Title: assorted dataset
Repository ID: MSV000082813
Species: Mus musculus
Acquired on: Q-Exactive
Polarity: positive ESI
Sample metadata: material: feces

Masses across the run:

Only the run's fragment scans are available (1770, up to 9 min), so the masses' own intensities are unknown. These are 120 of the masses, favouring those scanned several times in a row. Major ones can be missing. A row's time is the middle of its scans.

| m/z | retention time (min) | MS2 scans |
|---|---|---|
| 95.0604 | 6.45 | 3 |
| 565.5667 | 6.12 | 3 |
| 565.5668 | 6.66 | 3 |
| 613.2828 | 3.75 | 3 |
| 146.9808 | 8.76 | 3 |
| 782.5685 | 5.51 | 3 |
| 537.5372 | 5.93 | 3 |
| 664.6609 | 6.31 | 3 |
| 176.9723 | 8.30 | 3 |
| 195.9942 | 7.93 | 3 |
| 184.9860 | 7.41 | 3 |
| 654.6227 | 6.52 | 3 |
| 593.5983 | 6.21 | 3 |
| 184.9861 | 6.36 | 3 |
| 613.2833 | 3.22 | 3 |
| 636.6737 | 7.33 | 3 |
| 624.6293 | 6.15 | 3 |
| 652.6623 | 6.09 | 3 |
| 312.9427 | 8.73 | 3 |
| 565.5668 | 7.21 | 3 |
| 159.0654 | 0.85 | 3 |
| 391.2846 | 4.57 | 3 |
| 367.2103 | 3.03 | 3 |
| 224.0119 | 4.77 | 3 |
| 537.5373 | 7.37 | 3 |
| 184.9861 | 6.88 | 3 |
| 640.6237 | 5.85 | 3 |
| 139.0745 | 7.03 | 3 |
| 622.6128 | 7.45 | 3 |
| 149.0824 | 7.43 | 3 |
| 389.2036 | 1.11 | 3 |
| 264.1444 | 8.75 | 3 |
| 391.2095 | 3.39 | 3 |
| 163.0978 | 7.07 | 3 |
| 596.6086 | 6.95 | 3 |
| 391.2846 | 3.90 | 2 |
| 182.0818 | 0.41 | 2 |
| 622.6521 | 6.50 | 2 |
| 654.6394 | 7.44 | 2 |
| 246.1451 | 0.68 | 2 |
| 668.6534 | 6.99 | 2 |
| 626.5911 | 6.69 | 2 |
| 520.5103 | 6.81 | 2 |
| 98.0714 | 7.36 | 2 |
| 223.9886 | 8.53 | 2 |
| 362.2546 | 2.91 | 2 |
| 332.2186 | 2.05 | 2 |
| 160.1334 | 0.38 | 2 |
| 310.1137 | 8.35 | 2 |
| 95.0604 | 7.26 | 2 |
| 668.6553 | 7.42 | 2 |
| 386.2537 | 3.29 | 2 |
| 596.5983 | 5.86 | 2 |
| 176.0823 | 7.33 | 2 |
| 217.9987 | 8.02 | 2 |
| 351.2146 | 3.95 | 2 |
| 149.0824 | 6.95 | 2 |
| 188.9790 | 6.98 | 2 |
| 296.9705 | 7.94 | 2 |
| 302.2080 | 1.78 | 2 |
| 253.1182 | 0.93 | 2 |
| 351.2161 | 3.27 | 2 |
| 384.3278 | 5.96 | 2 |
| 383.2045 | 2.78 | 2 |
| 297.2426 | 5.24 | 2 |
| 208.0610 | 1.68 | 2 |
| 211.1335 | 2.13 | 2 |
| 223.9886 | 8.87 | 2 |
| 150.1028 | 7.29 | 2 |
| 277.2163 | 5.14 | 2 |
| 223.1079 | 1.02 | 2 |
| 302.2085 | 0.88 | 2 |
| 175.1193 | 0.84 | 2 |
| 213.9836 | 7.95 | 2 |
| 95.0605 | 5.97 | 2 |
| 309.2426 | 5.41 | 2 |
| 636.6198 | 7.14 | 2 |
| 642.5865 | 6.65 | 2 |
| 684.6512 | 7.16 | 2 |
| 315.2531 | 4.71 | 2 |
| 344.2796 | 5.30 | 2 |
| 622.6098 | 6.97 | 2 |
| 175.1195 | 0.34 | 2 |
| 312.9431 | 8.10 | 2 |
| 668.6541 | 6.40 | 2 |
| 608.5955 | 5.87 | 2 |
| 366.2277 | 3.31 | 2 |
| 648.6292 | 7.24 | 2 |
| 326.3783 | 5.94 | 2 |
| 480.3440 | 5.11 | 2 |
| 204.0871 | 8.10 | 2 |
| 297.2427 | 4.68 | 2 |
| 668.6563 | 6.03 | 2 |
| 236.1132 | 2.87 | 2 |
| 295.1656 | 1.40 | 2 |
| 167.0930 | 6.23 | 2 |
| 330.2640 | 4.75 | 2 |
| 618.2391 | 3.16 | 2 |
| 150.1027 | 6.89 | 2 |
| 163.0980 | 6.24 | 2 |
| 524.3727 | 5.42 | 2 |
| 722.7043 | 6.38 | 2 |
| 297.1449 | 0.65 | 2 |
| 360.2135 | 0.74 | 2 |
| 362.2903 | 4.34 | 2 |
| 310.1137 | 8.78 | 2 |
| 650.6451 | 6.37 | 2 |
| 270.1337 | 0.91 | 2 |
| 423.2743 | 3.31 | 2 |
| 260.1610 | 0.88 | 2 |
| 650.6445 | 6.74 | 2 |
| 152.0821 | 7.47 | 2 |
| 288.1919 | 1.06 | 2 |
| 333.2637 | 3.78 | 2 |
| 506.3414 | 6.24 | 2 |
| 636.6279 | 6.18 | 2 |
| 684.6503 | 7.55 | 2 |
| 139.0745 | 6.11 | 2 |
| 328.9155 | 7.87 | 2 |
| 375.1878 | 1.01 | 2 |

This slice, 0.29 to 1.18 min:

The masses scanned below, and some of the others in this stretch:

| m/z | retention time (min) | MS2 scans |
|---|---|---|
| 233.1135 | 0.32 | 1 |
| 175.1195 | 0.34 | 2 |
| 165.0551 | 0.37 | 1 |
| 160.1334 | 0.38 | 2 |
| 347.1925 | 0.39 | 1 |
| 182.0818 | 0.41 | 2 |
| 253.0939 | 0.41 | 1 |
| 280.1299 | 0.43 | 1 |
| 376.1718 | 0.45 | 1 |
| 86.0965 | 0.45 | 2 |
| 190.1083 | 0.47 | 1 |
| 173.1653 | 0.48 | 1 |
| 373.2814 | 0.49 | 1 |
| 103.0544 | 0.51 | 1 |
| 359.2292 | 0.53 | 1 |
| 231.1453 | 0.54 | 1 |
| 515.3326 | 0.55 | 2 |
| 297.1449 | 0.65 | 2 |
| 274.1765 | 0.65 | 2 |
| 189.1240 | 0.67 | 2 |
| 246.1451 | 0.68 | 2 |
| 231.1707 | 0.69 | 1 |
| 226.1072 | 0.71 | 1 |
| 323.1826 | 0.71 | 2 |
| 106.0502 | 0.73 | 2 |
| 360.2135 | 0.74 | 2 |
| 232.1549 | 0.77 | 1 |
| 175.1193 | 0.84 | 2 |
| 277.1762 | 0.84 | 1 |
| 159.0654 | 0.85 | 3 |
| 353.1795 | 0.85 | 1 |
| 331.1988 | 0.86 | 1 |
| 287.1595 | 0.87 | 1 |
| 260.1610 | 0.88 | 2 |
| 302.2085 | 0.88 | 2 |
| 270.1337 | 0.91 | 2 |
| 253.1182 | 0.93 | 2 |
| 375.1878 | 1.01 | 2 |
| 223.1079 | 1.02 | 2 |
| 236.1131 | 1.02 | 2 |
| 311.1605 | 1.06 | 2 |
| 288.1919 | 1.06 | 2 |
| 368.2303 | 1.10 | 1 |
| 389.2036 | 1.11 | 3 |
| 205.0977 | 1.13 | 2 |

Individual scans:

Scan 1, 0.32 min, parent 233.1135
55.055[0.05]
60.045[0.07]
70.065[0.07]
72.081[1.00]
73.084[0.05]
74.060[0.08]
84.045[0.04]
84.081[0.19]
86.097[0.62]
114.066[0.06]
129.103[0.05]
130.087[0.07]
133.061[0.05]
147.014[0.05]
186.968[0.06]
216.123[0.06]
C9H17N2O5+; most likely C9H16N2O5 as [M+H]+. No structure assigned.
Peak formulas, by exact mass: m/z 133.061 C4H9N2O3+ | m/z 130.087 C6H12NO2+ | m/z 129.103 C6H13N2O+ | m/z 86.097 C5H12N+ | m/z 84.081 C5H10N+ | m/z 84.045 C4H6NO+ | m/z 74.060 C3H8NO+ | m/z 72.081 C4H10N+ | m/z 70.065 C4H8N+ | m/z 60.045 C2H6NO+ | m/z 55.055 C4H7+

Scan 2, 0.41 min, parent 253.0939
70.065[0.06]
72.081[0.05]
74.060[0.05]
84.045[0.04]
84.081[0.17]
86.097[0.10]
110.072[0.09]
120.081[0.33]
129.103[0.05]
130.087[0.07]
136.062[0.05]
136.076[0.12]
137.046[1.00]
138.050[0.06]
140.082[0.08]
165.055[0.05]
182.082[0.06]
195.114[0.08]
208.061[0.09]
Likely Deoxyinosine, O=c1[nH]cnc2c1ncn2C1CC(O)C(CO)O1 (C10H12N4O4, [M+H]+).
Possible structures for C10H12N4O4 [M+H]+ (probability): Deoxyinosine, O=c1[nH]cnc2c1ncn2C1CC(O)C(CO)O1, p=0.72 | not listed, p=0.28
Peak formulas, by exact mass: m/z 182.082 C9H12NO3+ loss of CHN3O | m/z 140.082 C6H10N3O+ | m/z 137.046 C5H5N4O+ | m/z 136.076 C8H10NO+ | m/z 120.081 C8H10N+ | m/z 110.072 C5H8N3+ | m/z 84.081 C5H10N+ | m/z 84.045 C4H6NO+ | m/z 74.060 C3H8NO+ | m/z 72.081 C4H10N+ | m/z 70.065 C4H8N+

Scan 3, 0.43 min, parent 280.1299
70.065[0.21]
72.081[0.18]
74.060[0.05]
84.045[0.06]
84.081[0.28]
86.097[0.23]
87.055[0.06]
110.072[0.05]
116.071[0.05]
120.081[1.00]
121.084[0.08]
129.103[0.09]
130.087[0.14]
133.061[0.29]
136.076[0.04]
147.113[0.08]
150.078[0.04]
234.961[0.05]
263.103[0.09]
[M+H]+ of C13H17N3O4; a weak lead is Phe-Asn, NC(=O)CC(NC(=O)C(N)Cc1ccccc1)C(=O)O or something close to it.
Peak formulas, by exact mass: m/z 263.103 C13H15N2O4+ loss of NH3 | m/z 136.076 C8H10NO+ | m/z 133.061 C4H9N2O3+ | m/z 130.087 C6H12NO2+ | m/z 129.103 C6H13N2O+ | m/z 120.081 C8H10N+ | m/z 116.071 C5H10NO2+ | m/z 110.072 C5H8N3+ | m/z 87.055 C3H7N2O+ | m/z 86.097 C5H12N+ | m/z 84.081 C5H10N+ | m/z 84.045 C4H6NO+ | m/z 74.060 C3H8NO+ | m/z 72.081 C4H10N+ | m/z 70.065 C4H8N+

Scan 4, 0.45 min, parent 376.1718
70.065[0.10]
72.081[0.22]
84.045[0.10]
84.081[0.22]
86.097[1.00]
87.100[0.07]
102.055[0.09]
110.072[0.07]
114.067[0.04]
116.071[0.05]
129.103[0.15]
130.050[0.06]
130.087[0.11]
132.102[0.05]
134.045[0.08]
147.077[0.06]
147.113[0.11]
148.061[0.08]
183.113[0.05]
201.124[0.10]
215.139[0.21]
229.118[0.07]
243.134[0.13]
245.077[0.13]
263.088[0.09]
[M+H]+ of C15H25N3O8; a weak lead is Ile-Glu-Asp, CCC(C)C(N)C(=O)NC(CCC(=O)O)C(=O)NC(CC(=O)O)C(=O)O or something close to it.
Possible structures for C15H25N3O8 [M+H]+ (probability): Ile-Glu-Asp, CCC(C)C(N)C(=O)NC(CCC(=O)O)C(=O)NC(CC(=O)O)C(=O)O, p=0.33 | Leu-Glu-Asp, CC(C)CC(N)C(=O)NC(CCC(=O)O)C(=O)NC(CC(=O)O)C(=O)O, p=0.05 | not listed, p=0.62
Peak formulas, by exact mass: m/z 263.088 C9H15N2O7+ | m/z 245.077 C9H13N2O6+ | m/z 243.134 C11H19N2O4+ | m/z 229.118 C10H17N2O4+ | m/z 215.139 C10H19N2O3+ | m/z 201.124 C9H17N2O3+ | m/z 183.113 C9H15N2O2+ | m/z 148.061 C5H10NO4+ | m/z 147.113 C6H15N2O2+ | m/z 147.077 C5H11N2O3+ | m/z 134.045 C4H8NO4+ | m/z 132.102 C6H14NO2+ | m/z 130.087 C6H12NO2+ | m/z 130.050 C5H8NO3+ | m/z 129.103 C6H13N2O+ | m/z 116.071 C5H10NO2+ | m/z 114.067 C4H8N3O+ | m/z 110.072 C5H8N3+ | m/z 102.055 C4H8NO2+ | m/z 86.097 C5H12N+ | m/z 84.081 C5H10N+ | m/z 84.045 C4H6NO+ | m/z 72.081 C4H10N+ | m/z 70.065 C4H8N+

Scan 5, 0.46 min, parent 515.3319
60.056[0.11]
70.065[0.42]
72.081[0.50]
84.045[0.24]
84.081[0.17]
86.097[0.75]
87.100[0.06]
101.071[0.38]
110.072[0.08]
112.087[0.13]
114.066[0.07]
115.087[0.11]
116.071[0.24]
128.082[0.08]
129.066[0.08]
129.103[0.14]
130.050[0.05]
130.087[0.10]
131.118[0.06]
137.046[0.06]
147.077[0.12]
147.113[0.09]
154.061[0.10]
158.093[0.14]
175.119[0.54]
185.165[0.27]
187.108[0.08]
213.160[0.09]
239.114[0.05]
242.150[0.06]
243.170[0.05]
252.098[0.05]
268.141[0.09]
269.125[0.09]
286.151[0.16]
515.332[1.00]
C22H43N8O6+; most likely C22H42N8O6 as [M+H]+. No structure assigned.
Peak formulas, by exact mass: m/z 515.332 C22H43N8O6+ precursor | m/z 286.151 C11H20N5O4+ | m/z 269.125 C11H17N4O4+ | m/z 268.141 C11H18N5O3+ | m/z 252.098 C11H14N3O4+ | m/z 243.170 C12H23N2O3+ | m/z 242.150 C11H20N3O3+ | m/z 239.114 C10H15N4O3+ | m/z 213.160 C11H21N2O2+ | m/z 187.108 C8H15N2O3+ | m/z 185.165 C10H21N2O+ | m/z 175.119 C6H15N4O2+ | m/z 158.093 C6H12N3O2+ | m/z 154.061 C6H8N3O2+ | m/z 147.113 C6H15N2O2+ | m/z 147.077 C5H11N2O3+ | m/z 137.046 C5H5N4O+ | m/z 131.118 C6H15N2O+ | m/z 130.087 C6H12NO2+ | m/z 130.050 C5H8NO3+ | m/z 129.103 C6H13N2O+ | m/z 129.066 C5H9N2O2+ | m/z 128.082 C5H10N3O+ | m/z 116.071 C5H10NO2+ | m/z 115.087 C5H11N2O+ | m/z 114.066 C4H8N3O+ | m/z 112.087 C5H10N3+ | m/z 110.072 C5H8N3+ | m/z 101.071 C4H9N2O+ | m/z 86.097 C5H12N+ | m/z 84.081 C5H10N+ | m/z 84.045 C4H6NO+ | m/z 72.081 C4H10N+ | m/z 70.065 C4H8N+

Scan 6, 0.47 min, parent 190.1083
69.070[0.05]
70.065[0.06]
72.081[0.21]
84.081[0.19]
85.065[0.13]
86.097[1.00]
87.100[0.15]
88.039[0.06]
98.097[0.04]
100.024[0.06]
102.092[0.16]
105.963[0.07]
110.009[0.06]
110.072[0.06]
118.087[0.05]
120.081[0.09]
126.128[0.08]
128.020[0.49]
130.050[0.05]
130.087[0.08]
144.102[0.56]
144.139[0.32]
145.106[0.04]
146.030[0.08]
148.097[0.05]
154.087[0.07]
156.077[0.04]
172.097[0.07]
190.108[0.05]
Ion formula C8H16NO4+; adduct and structure open. Likely class: Carboxylic acids and derivatives.
Peak formulas, by exact mass: m/z 190.108 C8H16NO4+ precursor | m/z 172.097 C8H14NO3+ loss of H2O | m/z 154.087 C8H12NO2+ loss of 2 H2O | m/z 148.097 C6H14NO3+ loss of C2H2O | m/z 144.102 C7H14NO2+ loss of CH2O2 | m/z 130.087 C6H12NO2+ loss of C2H4O2 | m/z 130.050 C5H8NO3+ loss of C3H8O | m/z 118.087 C5H12NO2+ loss of C3H4O2 | m/z 102.092 C5H12NO+ loss of C3H4O3 | m/z 98.097 C6H12N+ loss of C2H4O4 | m/z 88.039 C3H6NO2+ | m/z 86.097 C5H12N+ | m/z 85.065 C5H9O+ | m/z 84.081 C5H10N+ | m/z 72.081 C4H10N+ | m/z 70.065 C4H8N+ | m/z 69.070 C5H9+

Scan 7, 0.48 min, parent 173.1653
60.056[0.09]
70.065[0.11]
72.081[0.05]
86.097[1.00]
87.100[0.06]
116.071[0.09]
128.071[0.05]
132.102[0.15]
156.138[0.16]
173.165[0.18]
C9H21N2O+; most likely C9H20N2O as [M+H]+. No structure assigned.
Peak formulas, by exact mass: m/z 173.165 C9H21N2O+ precursor | m/z 156.138 C9H18NO+ loss of NH3 | m/z 86.097 C5H12N+ loss of C4H9NO | m/z 72.081 C4H10N+ | m/z 70.065 C4H8N+

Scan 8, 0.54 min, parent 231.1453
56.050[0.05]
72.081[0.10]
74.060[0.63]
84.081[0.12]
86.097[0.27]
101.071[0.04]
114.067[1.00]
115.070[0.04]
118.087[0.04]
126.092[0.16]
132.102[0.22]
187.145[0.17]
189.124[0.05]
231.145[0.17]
C9H19N4O3+; most likely C9H18N4O3 as [M+H]+. No structure assigned. Likely class: Carboxylic acids and derivatives.
Possible structures for C9H18N4O3 [M+H]+ (probability): CC(C)C(NC(=O)CN(C)C(=N)N)C(=O)O, p=0.21 | CC(NC(=N)N)C(=O)NC(C(=O)O)C(C)C (in silico), p=0.06 | not listed, p=0.73
Peak formulas, by exact mass: m/z 231.145 C9H19N4O3+ precursor | m/z 189.124 C8H17N2O3+ loss of CH2N2 | m/z 132.102 C6H14NO2+ loss of C3H5N3O | m/z 126.092 C7H12NO+ | m/z 118.087 C5H12NO2+ | m/z 114.067 C4H8N3O+ | m/z 101.071 C4H9N2O+ | m/z 86.097 C5H12N+ | m/z 84.081 C5H10N+ | m/z 74.060 C3H8NO+ | m/z 72.081 C4H10N+ | m/z 56.050 C3H6N+

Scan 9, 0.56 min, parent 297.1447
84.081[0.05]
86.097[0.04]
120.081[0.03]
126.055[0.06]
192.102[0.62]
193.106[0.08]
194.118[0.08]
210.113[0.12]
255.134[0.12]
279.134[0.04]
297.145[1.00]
C14H21N2O5+; most likely C14H20N2O5 as [M+H]+. No structure assigned.
Possible structures for C14H20N2O5 [M+H]+ (probability): CC(=O)NC(CCCCn1cc(O)c(=O)cc1C)C(=O)O (in silico), p=0.10 | CC(=O)NC(CCCCn1ccc(=O)c(O)c1C)C(=O)O (in silico), p=0.05 | CC(=O)NC(CCCCNCC(=O)c1ccco1)C(=O)O (in silico), p=0.03 | not listed, p=0.82
Peak formulas, by exact mass: m/z 297.145 C14H21N2O5+ precursor | m/z 279.134 C14H19N2O4+ loss of H2O | m/z 255.134 C12H19N2O4+ loss of C2H2O | m/z 210.113 C11H16NO3+ loss of C3H5NO2 | m/z 194.118 C11H16NO2+ | m/z 192.102 C11H14NO2+ | m/z 126.055 C6H8NO2+ | m/z 120.081 C8H10N+ | m/z 86.097 C5H12N+ | m/z 84.081 C5H10N+

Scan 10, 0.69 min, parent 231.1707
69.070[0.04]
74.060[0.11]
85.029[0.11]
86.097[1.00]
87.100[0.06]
[M+H]+ of C11H22N2O3; a weak lead is H-Ile-Val-OH, CCC(C)C(N)C(=O)NC(C(=O)O)C(C)C or something close to it.
Peak formulas, by exact mass: m/z 86.097 C5H12N+ | m/z 85.029 C4H5O2+ | m/z 74.060 C3H8NO+ | m/z 69.070 C5H9+

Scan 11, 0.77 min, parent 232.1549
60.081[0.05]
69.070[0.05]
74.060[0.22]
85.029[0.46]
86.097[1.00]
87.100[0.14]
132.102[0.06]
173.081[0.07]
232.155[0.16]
CAR 4:0, C11H21NO4, [M+H]+; acylcarnitine by its class-specific fragments.
Peak formulas, by exact mass: m/z 232.155 C11H22NO4+ precursor | m/z 173.081 C8H13O4+ loss of C3H9N | m/z 132.102 C6H14NO2+ | m/z 86.097 C5H12N+ | m/z 85.029 C4H5O2+ | m/z 74.060 C3H8NO+ | m/z 69.070 C5H9+ | m/z 60.081 C3H10N+

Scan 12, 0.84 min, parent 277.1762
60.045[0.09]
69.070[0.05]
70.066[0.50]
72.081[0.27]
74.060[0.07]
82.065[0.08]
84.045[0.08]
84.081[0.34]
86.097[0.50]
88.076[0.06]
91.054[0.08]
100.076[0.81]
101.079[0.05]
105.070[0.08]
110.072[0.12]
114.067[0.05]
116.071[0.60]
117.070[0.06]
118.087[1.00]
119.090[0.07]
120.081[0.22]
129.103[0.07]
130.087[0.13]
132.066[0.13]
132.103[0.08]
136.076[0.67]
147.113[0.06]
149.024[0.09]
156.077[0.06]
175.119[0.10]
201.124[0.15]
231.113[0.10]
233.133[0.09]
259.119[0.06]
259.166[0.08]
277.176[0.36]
C12H25N2O5+; most likely C12H24N2O5 as [M+H]+. No structure assigned.
Peak formulas, by exact mass: m/z 277.176 C12H25N2O5+ precursor | m/z 259.166 C12H23N2O4+ loss of H2O | m/z 201.124 C9H17N2O3+ loss of C3H8O2 | m/z 149.024 C8H5O3+ | m/z 147.113 C6H15N2O2+ | m/z 136.076 C8H10NO+ | m/z 132.103 C6H14NO2+ | m/z 132.066 C5H10NO3+ | m/z 130.087 C6H12NO2+ | m/z 129.103 C6H13N2O+ | m/z 120.081 C8H10N+ | m/z 118.087 C5H12NO2+ | m/z 117.070 C9H9+ | m/z 116.071 C5H10NO2+ | m/z 105.070 C8H9+ | m/z 100.076 C5H10NO+ | m/z 91.054 C7H7+ | m/z 88.076 C4H10NO+ | m/z 86.097 C5H12N+ | m/z 84.081 C5H10N+ | m/z 84.045 C4H6NO+ | m/z 82.065 C5H8N+ | m/z 74.060 C3H8NO+ | m/z 72.081 C4H10N+ | m/z 70.066 C4H8N+ | m/z 69.070 C5H9+ | m/z 60.045 C2H6NO+

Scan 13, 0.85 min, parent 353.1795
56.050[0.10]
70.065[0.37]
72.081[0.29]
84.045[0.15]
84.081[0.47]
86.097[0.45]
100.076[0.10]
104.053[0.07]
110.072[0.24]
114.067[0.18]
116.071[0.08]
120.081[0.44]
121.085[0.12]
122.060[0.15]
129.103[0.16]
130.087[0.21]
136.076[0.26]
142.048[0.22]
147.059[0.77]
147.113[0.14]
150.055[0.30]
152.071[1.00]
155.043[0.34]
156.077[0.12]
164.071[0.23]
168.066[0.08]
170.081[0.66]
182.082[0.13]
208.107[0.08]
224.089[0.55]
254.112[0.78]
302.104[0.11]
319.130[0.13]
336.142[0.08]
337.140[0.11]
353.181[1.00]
[M+Na]+ of C14H26N4O5; a weak lead is Asn-Val-Val, CC(C)C(NC(=O)C(NC(=O)C(N)CC(N)=O)C(C)C)C(=O)O or something close to it. This ion alone may not settle the call.
Peak formulas, by exact mass: m/z 353.181 C14H26N4NaO5+ precursor | m/z 254.112 C9H17N3NaO4+ loss of C5H9NO | m/z 208.107 C8H15N3NaO2+ | m/z 182.082 C9H12NO3+ | m/z 170.081 C8H12NO3+ | m/z 168.066 C8H10NO3+ | m/z 164.071 C9H10NO2+ | m/z 156.077 C6H10N3O2+ | m/z 155.043 C4H8N2NaO3+ | m/z 152.071 C8H10NO2+ | m/z 150.055 C8H8NO2+ | m/z 147.113 C6H15N2O2+ | m/z 142.048 C4H9NNaO3+ | m/z 136.076 C8H10NO+ | m/z 130.087 C6H12NO2+ | m/z 129.103 C6H13N2O+ | m/z 122.060 C7H8NO+ | m/z 120.081 C8H10N+ | m/z 116.071 C5H10NO2+ | m/z 114.067 C4H8N3O+ | m/z 110.072 C5H8N3+ | m/z 100.076 C5H10NO+ | m/z 86.097 C5H12N+ | m/z 84.081 C5H10N+ | m/z 84.045 C4H6NO+ | m/z 72.081 C4H10N+ | m/z 70.065 C4H8N+ | m/z 56.050 C3H6N+

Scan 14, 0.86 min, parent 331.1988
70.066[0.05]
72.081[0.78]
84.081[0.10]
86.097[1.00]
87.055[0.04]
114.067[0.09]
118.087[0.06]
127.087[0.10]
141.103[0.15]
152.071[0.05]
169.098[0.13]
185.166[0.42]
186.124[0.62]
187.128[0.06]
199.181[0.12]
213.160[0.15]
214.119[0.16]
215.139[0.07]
Elutes with scan 13, and together they fit one molecule, C14H26N4O5, as [M+Na]+ there and [M+H]+ here. [M+H]+ of C14H26N4O5; a weak lead is Asn-Val-Val, CC(C)C(NC(=O)C(NC(=O)C(N)CC(N)=O)C(C)C)C(=O)O or something close to it.
Possible structures for C14H26N4O5 [M+H]+ (probability): Asn-Val-Val, CC(C)C(NC(=O)C(NC(=O)C(N)CC(N)=O)C(C)C)C(=O)O, p=0.37 | not listed, p=0.63
Peak formulas, by exact mass: m/z 215.139 C10H19N2O3+ | m/z 214.119 C9H16N3O3+ | m/z 213.160 C11H21N2O2+ | m/z 199.181 C11H23N2O+ | m/z 186.124 C8H16N3O2+ | m/z 185.166 C10H21N2O+ | m/z 169.098 C8H13N2O2+ | m/z 152.071 C8H10NO2+ | m/z 141.103 C7H13N2O+ | m/z 127.087 C6H11N2O+ | m/z 118.087 C5H12NO2+ | m/z 114.067 C4H8N3O+ | m/z 87.055 C3H7N2O+ | m/z 86.097 C5H12N+ | m/z 84.081 C5H10N+ | m/z 72.081 C4H10N+ | m/z 70.066 C4H8N+

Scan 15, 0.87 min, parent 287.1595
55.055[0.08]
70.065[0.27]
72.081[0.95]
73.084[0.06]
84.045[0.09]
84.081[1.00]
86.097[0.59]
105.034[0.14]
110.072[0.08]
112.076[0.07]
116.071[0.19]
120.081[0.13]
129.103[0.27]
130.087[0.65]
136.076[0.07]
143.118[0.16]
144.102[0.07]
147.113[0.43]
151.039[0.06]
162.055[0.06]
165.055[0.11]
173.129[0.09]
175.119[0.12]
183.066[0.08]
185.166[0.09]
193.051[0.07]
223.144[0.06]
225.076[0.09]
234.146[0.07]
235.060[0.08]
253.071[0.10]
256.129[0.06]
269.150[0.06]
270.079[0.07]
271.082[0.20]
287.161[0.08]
C13H23N2O5+; most likely C13H22N2O5 as [M+H]+. No structure assigned. Likely class: Carboxylic acids and derivatives.
Peak formulas, by exact mass: m/z 287.161 C13H23N2O5+ precursor | m/z 269.150 C13H21N2O4+ loss of H2O | m/z 223.144 C12H19N2O2+ loss of CH2O2 + H2O | m/z 185.166 C10H21N2O+ | m/z 183.066 C9H11O4+ | m/z 173.129 C8H17N2O2+ | m/z 151.039 C8H7O3+ | m/z 147.113 C6H15N2O2+ | m/z 144.102 C7H14NO2+ | m/z 143.118 C7H15N2O+ | m/z 136.076 C8H10NO+ | m/z 130.087 C6H12NO2+ | m/z 129.103 C6H13N2O+ | m/z 120.081 C8H10N+ | m/z 116.071 C5H10NO2+ | m/z 112.076 C6H10NO+ | m/z 105.034 C7H5O+ | m/z 86.097 C5H12N+ | m/z 84.081 C5H10N+ | m/z 84.045 C4H6NO+ | m/z 72.081 C4H10N+ | m/z 70.065 C4H8N+ | m/z 55.055 C4H7+

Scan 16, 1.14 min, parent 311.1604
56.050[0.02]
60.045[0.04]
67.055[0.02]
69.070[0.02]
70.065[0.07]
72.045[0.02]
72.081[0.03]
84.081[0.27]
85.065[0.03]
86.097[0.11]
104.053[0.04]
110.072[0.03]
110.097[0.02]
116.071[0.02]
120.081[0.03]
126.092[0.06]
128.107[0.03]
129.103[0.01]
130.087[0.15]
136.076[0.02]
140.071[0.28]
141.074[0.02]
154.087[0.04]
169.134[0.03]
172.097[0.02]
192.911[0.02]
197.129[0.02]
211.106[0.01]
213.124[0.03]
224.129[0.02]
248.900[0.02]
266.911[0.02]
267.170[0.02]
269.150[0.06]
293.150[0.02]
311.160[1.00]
C15H23N2O5+; most likely C15H22N2O5 as [M+H]+. No structure assigned.
Possible structures for C15H22N2O5 [M+H]+ (probability): COc1cn(CCCCC(NC(C)=O)C(=O)O)c(C)cc1=O (in silico), p=0.07 | CCc1c(O)c(=O)ccn1CCCCC(NC(C)=O)C(=O)O (in silico), p=0.03 | not listed, p=0.90
Peak formulas, by exact mass: m/z 311.160 C15H23N2O5+ precursor | m/z 293.150 C15H21N2O4+ loss of H2O | m/z 269.150 C13H21N2O4+ loss of C2H2O | m/z 267.170 C14H23N2O3+ loss of CO2 | m/z 224.129 C12H18NO3+ loss of C3H5NO2 | m/z 213.124 C10H17N2O3+ loss of C5H6O2 | m/z 197.129 C10H17N2O2+ | m/z 172.097 C8H14NO3+ | m/z 169.134 C9H17N2O+ | m/z 154.087 C8H12NO2+ | m/z 140.071 C7H10NO2+ | m/z 136.076 C8H10NO+ | m/z 130.087 C6H12NO2+ | m/z 129.103 C6H13N2O+ | m/z 128.107 C7H14NO+ | m/z 126.092 C7H12NO+ | m/z 120.081 C8H10N+ | m/z 116.071 C5H10NO2+ | m/z 110.097 C7H12N+ | m/z 86.097 C5H12N+ | m/z 85.065 C5H9O+ | m/z 84.081 C5H10N+ | m/z 72.081 C4H10N+ | m/z 72.045 C3H6NO+ | m/z 70.065 C4H8N+ | m/z 69.070 C5H9+ | m/z 67.055 C5H7+ | m/z 60.045 C2H6NO+ | m/z 56.050 C3H6N+

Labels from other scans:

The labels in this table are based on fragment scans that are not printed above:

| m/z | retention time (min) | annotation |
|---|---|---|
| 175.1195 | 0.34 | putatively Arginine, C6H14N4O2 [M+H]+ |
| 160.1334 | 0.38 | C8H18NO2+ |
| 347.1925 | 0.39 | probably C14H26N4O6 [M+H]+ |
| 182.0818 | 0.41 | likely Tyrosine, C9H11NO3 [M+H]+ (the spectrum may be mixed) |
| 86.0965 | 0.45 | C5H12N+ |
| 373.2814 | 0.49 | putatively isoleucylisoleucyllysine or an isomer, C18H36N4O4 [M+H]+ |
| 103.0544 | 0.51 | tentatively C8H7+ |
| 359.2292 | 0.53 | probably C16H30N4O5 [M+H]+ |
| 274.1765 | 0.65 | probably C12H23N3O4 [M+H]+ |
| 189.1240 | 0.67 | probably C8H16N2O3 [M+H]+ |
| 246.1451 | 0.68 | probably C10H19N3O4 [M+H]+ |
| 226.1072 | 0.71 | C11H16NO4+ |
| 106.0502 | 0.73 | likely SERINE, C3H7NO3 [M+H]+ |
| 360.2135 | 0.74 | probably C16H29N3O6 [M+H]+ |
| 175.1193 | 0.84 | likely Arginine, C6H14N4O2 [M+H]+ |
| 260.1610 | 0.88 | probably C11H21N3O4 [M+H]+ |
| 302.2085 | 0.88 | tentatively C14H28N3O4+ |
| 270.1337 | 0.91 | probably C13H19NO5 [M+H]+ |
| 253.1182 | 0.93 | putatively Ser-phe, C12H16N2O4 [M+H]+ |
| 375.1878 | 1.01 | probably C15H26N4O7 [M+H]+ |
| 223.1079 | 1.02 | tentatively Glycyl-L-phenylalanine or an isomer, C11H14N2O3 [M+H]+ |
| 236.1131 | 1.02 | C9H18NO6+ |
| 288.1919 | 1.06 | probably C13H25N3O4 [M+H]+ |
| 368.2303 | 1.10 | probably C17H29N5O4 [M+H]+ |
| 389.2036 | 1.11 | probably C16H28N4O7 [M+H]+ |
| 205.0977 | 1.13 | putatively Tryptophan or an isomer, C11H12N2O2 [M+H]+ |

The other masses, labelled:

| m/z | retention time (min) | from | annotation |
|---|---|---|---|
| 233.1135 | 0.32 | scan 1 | probably C9H16N2O5 [M+H]+ |
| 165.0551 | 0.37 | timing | probably [M+H-NH3]+ of the molecule that gives 182.0818 (likely Tyrosine) |
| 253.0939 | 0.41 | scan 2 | likely Deoxyinosine, C10H12N4O4 [M+H]+ |
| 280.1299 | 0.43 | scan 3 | tentatively Phe-Asn or an isomer, C13H17N3O4 [M+H]+ |
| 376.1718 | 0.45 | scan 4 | tentatively Ile-Glu-Asp or an isomer, C15H25N3O8 [M+H]+ |
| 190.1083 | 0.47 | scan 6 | C8H16NO4+ |
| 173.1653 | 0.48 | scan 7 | probably C9H20N2O [M+H]+ |
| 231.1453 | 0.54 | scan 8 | probably C9H18N4O3 [M+H]+ |
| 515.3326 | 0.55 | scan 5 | probably C22H42N8O6 [M+H]+ |
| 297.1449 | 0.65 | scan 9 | probably C14H20N2O5 [M+H]+ |
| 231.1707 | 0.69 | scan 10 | tentatively H-Ile-Val-OH or an isomer, C11H22N2O3 [M+H]+ |
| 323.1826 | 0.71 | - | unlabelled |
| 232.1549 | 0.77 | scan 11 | CAR 4:0, C11H21NO4 [M+H]+ |
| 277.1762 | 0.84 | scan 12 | probably C12H24N2O5 [M+H]+ |
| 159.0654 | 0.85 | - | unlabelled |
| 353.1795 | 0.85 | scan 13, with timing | probably [M+Na]+ of the molecule that gives 331.1988 (tentatively Asn-Val-Val or an isomer) |
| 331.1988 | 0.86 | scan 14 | tentatively Asn-Val-Val or an isomer, C14H26N4O5 [M+H]+ |
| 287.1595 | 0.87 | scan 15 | probably C13H22N2O5 [M+H]+ |
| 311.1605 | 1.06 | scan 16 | probably C15H22N2O5 [M+H]+ |

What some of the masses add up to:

- At 0.41 min, 2 masses probably come from one molecule, likely Tyrosine (C9H11NO3): 182.0818 [M+H]+ and 165.0551 [M+H-NH3]+.
- At 0.86 min, 2 masses probably come from one molecule, tentatively Asn-Val-Val or an isomer (C14H26N4O5): 331.1988 [M+H]+ and 353.1795 [M+Na]+.